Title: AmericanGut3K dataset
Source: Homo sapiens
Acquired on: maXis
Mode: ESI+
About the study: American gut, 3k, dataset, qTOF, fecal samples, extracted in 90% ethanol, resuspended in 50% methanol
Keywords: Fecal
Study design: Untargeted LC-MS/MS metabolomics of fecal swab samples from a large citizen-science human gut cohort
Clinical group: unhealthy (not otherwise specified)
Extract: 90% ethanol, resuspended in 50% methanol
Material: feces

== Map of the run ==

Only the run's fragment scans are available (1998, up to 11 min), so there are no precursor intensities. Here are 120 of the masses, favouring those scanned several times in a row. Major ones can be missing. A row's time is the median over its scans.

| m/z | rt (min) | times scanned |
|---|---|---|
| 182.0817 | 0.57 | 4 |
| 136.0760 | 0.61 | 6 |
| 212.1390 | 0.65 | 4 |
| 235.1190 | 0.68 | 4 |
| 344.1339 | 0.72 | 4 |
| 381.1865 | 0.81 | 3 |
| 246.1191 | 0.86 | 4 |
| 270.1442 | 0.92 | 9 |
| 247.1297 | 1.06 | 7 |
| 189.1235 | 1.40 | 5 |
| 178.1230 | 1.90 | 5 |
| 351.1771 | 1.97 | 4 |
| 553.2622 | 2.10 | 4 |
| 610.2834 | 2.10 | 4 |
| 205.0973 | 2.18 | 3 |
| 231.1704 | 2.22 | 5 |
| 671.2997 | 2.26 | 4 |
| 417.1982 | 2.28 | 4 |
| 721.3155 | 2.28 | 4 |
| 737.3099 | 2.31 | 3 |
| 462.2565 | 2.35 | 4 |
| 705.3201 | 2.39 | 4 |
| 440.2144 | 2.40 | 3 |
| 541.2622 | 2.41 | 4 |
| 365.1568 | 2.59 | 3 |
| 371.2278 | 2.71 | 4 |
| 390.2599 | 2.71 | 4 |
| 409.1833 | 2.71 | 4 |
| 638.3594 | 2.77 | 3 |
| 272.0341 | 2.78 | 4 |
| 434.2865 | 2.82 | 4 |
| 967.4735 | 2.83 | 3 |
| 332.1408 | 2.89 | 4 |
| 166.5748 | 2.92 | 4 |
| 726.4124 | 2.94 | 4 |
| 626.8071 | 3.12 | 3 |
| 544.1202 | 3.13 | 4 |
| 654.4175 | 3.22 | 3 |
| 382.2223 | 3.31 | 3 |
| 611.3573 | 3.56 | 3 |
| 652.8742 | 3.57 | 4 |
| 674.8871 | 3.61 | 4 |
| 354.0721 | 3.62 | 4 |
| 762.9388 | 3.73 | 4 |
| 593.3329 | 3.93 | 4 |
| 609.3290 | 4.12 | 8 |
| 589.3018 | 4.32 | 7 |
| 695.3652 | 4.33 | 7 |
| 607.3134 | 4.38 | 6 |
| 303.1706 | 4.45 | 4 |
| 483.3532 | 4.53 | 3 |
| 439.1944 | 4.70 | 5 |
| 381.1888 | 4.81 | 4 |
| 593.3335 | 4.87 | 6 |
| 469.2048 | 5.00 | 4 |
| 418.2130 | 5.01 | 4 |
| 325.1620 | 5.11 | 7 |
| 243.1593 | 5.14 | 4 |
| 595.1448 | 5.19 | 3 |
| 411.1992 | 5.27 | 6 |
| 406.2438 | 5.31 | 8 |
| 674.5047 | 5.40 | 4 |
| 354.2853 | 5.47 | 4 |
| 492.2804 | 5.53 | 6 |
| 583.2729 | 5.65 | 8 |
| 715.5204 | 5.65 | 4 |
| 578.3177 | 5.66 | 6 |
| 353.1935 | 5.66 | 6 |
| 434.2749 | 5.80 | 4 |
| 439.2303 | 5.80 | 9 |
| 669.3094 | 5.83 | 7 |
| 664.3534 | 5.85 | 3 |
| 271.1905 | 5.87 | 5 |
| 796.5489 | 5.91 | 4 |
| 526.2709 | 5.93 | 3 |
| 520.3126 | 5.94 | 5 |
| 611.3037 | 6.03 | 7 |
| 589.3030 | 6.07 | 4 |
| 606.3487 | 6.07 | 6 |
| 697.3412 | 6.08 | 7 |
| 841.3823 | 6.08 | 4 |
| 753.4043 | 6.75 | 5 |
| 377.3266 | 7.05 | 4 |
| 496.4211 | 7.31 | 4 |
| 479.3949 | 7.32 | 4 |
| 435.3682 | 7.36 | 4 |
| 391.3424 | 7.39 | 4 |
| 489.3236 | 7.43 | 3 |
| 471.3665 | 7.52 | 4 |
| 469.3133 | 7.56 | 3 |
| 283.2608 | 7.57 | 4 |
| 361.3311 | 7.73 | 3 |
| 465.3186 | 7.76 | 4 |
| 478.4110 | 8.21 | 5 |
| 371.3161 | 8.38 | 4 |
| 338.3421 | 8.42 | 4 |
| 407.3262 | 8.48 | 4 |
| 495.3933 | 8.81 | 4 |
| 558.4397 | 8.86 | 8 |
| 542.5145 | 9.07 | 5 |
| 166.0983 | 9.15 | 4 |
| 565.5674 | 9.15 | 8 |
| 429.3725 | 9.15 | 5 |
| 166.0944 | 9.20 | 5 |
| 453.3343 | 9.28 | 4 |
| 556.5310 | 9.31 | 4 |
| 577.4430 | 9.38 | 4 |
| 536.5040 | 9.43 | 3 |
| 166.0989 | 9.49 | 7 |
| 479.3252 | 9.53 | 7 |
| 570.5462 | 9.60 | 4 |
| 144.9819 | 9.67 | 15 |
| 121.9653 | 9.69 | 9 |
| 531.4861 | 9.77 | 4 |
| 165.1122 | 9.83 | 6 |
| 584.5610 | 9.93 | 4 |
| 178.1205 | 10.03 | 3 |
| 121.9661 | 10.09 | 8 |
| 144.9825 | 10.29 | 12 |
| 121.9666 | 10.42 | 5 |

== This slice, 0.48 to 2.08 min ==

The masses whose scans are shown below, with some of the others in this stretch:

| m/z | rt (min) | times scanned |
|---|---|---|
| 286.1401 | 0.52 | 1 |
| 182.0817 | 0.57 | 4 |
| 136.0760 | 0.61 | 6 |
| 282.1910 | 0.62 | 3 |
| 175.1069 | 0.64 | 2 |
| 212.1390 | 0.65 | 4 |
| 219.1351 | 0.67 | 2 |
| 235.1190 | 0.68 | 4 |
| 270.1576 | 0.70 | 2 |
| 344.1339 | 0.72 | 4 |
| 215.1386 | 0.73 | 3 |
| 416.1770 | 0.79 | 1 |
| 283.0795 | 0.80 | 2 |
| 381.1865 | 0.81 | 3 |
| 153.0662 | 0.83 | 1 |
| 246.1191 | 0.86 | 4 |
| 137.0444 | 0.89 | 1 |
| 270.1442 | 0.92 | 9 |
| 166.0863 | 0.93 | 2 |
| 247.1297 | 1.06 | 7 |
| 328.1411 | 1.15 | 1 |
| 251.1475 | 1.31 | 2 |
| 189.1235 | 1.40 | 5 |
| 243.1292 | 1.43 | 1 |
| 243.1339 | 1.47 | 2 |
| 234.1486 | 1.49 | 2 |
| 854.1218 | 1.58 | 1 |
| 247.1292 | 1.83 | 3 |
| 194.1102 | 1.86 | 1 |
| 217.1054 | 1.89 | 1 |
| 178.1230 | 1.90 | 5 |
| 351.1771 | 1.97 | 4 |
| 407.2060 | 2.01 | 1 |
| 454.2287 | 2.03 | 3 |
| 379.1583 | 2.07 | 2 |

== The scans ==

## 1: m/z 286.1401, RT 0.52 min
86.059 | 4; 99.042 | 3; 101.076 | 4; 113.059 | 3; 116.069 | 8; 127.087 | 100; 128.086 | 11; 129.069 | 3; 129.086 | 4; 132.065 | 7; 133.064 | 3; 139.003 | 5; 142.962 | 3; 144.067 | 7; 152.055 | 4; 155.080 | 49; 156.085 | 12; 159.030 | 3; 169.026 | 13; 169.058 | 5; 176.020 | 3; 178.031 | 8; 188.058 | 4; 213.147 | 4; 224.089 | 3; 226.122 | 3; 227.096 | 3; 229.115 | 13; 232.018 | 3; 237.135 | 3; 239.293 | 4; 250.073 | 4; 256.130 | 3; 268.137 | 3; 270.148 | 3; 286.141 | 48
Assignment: Ion formula probably C12H20N3O5+. Confidence 0.57. Class: Carboxylic acids and derivatives.
Peak assignments: 286.141 precursor | 152.055 C4H10NO5+ | 132.065 C5H10NO3+ | 127.087 C6H11N2O+

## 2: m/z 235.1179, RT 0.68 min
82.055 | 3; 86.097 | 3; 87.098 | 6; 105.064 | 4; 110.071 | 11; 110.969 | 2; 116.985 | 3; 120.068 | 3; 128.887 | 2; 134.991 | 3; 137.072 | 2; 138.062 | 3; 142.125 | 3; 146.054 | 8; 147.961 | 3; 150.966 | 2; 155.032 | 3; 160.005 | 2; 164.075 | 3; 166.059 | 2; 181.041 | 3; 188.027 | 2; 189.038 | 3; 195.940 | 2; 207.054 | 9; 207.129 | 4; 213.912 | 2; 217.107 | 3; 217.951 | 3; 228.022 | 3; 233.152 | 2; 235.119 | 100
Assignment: Ion formula probably C11H15N4O2+. This scan alone may not settle the call.

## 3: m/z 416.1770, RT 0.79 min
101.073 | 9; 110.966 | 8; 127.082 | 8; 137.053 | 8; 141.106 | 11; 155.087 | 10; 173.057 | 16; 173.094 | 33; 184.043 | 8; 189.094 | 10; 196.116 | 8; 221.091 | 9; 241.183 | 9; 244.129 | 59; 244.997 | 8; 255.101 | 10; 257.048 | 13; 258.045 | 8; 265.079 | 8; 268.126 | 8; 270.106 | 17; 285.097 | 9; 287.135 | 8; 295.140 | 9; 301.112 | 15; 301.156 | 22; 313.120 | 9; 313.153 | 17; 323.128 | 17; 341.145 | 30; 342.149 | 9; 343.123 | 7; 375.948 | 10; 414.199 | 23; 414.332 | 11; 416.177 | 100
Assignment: Precursor loses C2H5NO2 to 341.145, C5H7NO3 to 287.135. No formula scored well. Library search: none.

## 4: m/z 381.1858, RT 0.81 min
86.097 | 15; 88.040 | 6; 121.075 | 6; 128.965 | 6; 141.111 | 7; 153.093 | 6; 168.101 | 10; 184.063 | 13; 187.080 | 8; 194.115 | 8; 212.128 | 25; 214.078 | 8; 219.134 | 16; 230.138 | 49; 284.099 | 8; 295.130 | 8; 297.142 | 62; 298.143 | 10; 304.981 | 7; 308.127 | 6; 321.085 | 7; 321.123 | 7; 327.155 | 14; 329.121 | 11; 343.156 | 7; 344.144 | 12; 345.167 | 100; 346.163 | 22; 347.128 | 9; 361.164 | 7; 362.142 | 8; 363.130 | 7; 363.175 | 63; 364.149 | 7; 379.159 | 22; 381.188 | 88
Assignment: C15H29N2O9+; most likely C15H28N2O9 as [M+H]+. No structure assigned. Confidence 0.92. Class: Carboxylic acids and derivatives.
Peak assignments: 381.188 precursor | 363.175 C15H27N2O8+ | 345.167 C15H25N2O7+ | 327.155 C15H23N2O6+ | 295.130 C14H19N2O5+ | 230.138 C11H20NO4+ | 219.134 C9H19N2O4+ | 212.128 C11H18NO3+ | 184.063 C11H8N2O+• | 121.075 C7H9N2+ | 88.040 C3H6NO2+ | 86.097 C5H12N+

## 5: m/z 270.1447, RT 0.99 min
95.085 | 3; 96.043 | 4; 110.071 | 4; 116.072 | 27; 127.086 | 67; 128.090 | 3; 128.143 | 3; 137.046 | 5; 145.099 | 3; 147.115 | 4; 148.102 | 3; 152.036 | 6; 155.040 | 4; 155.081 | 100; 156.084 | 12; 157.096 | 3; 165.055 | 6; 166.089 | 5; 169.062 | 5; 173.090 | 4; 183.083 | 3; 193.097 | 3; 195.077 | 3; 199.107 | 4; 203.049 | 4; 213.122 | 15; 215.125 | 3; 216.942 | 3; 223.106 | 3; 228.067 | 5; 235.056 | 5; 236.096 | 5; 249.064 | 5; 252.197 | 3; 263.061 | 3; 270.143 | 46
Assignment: Small ions: 127.086 C6H11N2O+. Formula candidates: C12H20N3O4+ 0.13. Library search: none.

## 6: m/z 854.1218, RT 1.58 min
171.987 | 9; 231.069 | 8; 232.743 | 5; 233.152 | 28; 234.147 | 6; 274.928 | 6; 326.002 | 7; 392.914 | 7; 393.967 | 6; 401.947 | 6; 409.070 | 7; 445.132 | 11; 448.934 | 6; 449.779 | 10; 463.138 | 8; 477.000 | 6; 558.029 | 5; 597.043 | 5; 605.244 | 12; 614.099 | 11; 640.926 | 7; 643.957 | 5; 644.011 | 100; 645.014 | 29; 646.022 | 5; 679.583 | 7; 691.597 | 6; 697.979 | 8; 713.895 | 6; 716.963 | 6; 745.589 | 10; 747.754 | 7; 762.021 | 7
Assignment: Ion formula probably C24H39N7O19P3S+. Confidence 0.86.
Peak assignments: 640.926 C14H16N2O19P3S+ | 234.147 C10H16N7+

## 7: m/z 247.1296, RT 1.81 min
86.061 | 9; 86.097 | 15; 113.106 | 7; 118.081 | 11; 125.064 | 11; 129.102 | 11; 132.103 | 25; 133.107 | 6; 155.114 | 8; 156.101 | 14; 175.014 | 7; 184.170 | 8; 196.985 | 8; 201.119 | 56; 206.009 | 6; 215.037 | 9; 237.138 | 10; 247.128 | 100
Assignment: Ion formula probably C10H19N2O5+. This scan alone may not settle the call.

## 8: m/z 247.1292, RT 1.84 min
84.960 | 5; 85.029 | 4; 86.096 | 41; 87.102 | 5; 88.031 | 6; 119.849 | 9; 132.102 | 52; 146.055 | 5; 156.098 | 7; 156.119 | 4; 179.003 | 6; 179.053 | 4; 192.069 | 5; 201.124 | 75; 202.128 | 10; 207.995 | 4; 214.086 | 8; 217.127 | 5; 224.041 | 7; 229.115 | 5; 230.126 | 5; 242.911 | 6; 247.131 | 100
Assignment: Precursor loses CH2O2 to 201.124. Formula candidates: C10H19N2O5+ 0.86. If right, neutral C10H18N2O5, [M+H]+. Assuming C10H19N2O5+: fragment formulas: 201.124 C9H17N2O3+, 132.102 C6H14NO2+, 86.096 C5H12N+, 85.029 C4H5O2+. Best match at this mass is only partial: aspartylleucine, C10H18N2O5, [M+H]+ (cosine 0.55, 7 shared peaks).

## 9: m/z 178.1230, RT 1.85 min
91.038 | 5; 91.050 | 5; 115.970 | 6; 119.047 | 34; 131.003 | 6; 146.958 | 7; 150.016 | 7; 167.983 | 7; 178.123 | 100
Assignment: Ion formula probably C11H16NO+.

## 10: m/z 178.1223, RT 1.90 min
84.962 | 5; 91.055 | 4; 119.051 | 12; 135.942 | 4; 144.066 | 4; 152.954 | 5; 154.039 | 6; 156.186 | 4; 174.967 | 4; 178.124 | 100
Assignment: The ion is C11H16NO+. This scan alone may not settle the call.

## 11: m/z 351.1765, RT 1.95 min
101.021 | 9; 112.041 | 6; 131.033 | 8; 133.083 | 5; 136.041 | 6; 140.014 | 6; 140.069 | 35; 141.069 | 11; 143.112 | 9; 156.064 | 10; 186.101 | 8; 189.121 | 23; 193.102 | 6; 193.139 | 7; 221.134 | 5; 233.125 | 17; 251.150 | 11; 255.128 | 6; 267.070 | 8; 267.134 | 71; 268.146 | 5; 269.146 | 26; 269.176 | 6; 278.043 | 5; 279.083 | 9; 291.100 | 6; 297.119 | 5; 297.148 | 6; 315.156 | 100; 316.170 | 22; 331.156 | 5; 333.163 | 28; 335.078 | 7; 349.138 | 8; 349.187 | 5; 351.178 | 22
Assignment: Ion formula probably C14H27N2O8+. Confidence 0.67.
Peak assignments: 351.178 precursor | 315.156 C14H23N2O6+ | 279.083 C9H15N2O8+ | 267.134 C13H19N2O4+

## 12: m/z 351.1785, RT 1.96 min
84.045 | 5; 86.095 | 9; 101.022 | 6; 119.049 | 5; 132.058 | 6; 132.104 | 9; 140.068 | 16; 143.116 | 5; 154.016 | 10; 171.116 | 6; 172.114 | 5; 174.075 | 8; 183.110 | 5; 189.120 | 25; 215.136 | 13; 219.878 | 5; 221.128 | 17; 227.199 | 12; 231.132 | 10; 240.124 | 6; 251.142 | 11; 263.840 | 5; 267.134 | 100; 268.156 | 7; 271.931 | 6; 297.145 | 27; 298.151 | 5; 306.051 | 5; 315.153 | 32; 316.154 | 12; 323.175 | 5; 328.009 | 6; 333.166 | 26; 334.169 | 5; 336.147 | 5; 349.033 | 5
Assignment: Small ions: 171.116 C13H15+, 84.045 C4H6NO+. No formula scored well. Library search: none.

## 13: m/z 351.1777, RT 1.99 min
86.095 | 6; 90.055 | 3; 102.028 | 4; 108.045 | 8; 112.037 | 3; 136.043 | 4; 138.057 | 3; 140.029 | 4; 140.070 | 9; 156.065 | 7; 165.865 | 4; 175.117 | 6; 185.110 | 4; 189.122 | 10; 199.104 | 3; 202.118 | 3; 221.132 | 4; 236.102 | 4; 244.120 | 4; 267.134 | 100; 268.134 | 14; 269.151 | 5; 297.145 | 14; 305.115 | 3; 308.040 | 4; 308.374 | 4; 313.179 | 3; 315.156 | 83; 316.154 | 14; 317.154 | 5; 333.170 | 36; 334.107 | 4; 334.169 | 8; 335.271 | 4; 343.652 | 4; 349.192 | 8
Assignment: Ion formula probably C14H27N2O8+. This scan alone may not settle the call. Confidence 0.71.
Peak assignments: 315.156 C14H23N2O6+ | 297.145 C14H21N2O5+ | 267.134 C13H19N2O4+ | 156.065 C7H10NO3+ | 140.070 C7H10NO2+ | 108.045 C6H6NO+

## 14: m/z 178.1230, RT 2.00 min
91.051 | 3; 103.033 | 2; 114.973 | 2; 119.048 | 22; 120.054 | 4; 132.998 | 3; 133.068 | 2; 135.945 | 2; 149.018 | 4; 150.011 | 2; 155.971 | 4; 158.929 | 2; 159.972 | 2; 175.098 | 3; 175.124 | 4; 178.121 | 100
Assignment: Ion formula probably C11H16NO+.

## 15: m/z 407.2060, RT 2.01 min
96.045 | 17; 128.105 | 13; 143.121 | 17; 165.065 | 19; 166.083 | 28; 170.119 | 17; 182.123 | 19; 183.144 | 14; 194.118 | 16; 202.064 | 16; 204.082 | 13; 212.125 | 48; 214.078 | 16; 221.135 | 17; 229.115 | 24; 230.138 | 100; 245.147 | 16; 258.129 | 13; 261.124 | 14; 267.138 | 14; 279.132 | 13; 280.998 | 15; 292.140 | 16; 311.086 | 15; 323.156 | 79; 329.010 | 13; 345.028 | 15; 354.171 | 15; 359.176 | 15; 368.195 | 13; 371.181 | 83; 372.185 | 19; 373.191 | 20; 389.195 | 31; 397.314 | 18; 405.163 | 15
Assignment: Precursor loses H2O to 389.195. Small ions: 96.045 C5H6NO+. No formula scored well. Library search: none.

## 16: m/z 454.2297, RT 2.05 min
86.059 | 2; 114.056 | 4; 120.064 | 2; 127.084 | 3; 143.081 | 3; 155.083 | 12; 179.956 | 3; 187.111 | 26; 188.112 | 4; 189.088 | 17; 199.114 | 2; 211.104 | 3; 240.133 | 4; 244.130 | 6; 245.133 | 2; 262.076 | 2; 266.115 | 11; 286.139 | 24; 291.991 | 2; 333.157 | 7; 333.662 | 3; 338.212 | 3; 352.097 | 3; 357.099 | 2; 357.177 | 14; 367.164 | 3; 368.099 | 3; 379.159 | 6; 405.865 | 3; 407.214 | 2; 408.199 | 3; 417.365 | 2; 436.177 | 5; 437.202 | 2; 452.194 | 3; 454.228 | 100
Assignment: C20H32N5O7+; most likely C20H31N5O7 as [M+H]+. No structure assigned. This scan alone may not settle the call. Confidence 0.84.
Peak assignments: 454.228 precursor | 437.202 C20H29N4O7+ | 408.199 C19H28N4O6+• | 367.164 C19H21N5O3+• | 357.177 C15H25N4O6+ | 286.139 C12H20N3O5+ | 244.130 C10H18N3O4+ | 211.104 C5H15N4O5+ | 189.088 C7H13N2O4+ | 143.081 C6H11N2O2+ | 86.059 C4H8NO+
Chance of each structure for C20H31N5O7 [M+H]+: 16% CC(=O)NC(C)C(=O)NC(CCC(N)=O)C(=O)N1CCCC1C(=O)N1CCCC1C(=O)O (in silico) | 84% other

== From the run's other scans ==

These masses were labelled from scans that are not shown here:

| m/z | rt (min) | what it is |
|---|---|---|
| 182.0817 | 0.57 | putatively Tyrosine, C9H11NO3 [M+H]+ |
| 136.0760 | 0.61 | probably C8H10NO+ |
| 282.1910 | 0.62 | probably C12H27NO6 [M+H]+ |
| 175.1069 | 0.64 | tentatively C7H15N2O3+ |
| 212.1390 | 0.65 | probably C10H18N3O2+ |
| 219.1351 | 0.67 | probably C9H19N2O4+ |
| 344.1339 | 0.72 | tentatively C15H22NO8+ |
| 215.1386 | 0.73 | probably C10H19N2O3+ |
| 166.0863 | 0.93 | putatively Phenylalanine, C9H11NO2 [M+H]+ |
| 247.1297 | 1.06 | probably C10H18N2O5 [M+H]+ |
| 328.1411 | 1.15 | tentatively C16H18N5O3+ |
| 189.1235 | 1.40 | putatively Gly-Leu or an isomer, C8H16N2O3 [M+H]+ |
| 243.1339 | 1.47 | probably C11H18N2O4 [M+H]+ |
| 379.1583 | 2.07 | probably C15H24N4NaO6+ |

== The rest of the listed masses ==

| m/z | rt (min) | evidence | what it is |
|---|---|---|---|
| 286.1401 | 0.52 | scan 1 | tentatively C12H20N3O5+ |
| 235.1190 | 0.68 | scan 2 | tentatively C11H15N4O2+ |
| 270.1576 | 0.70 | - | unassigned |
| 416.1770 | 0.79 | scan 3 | unassigned |
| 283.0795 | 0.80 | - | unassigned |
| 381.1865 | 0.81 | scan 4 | probably C15H28N2O9 [M+H]+ |
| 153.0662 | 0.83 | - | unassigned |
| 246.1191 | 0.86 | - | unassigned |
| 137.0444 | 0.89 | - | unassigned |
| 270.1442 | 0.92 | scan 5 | unassigned |
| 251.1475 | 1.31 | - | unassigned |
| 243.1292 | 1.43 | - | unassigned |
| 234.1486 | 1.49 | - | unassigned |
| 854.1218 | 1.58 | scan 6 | tentatively C24H39N7O19P3S+ |
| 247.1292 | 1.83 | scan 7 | tentatively C10H19N2O5+ |
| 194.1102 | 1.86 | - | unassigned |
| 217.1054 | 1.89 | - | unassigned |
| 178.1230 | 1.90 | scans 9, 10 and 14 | tentatively C11H16NO+ |
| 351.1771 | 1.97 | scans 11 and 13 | tentatively C14H27N2O8+ |
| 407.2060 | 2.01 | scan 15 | unassigned |
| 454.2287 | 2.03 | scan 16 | probably C20H31N5O7 [M+H]+ |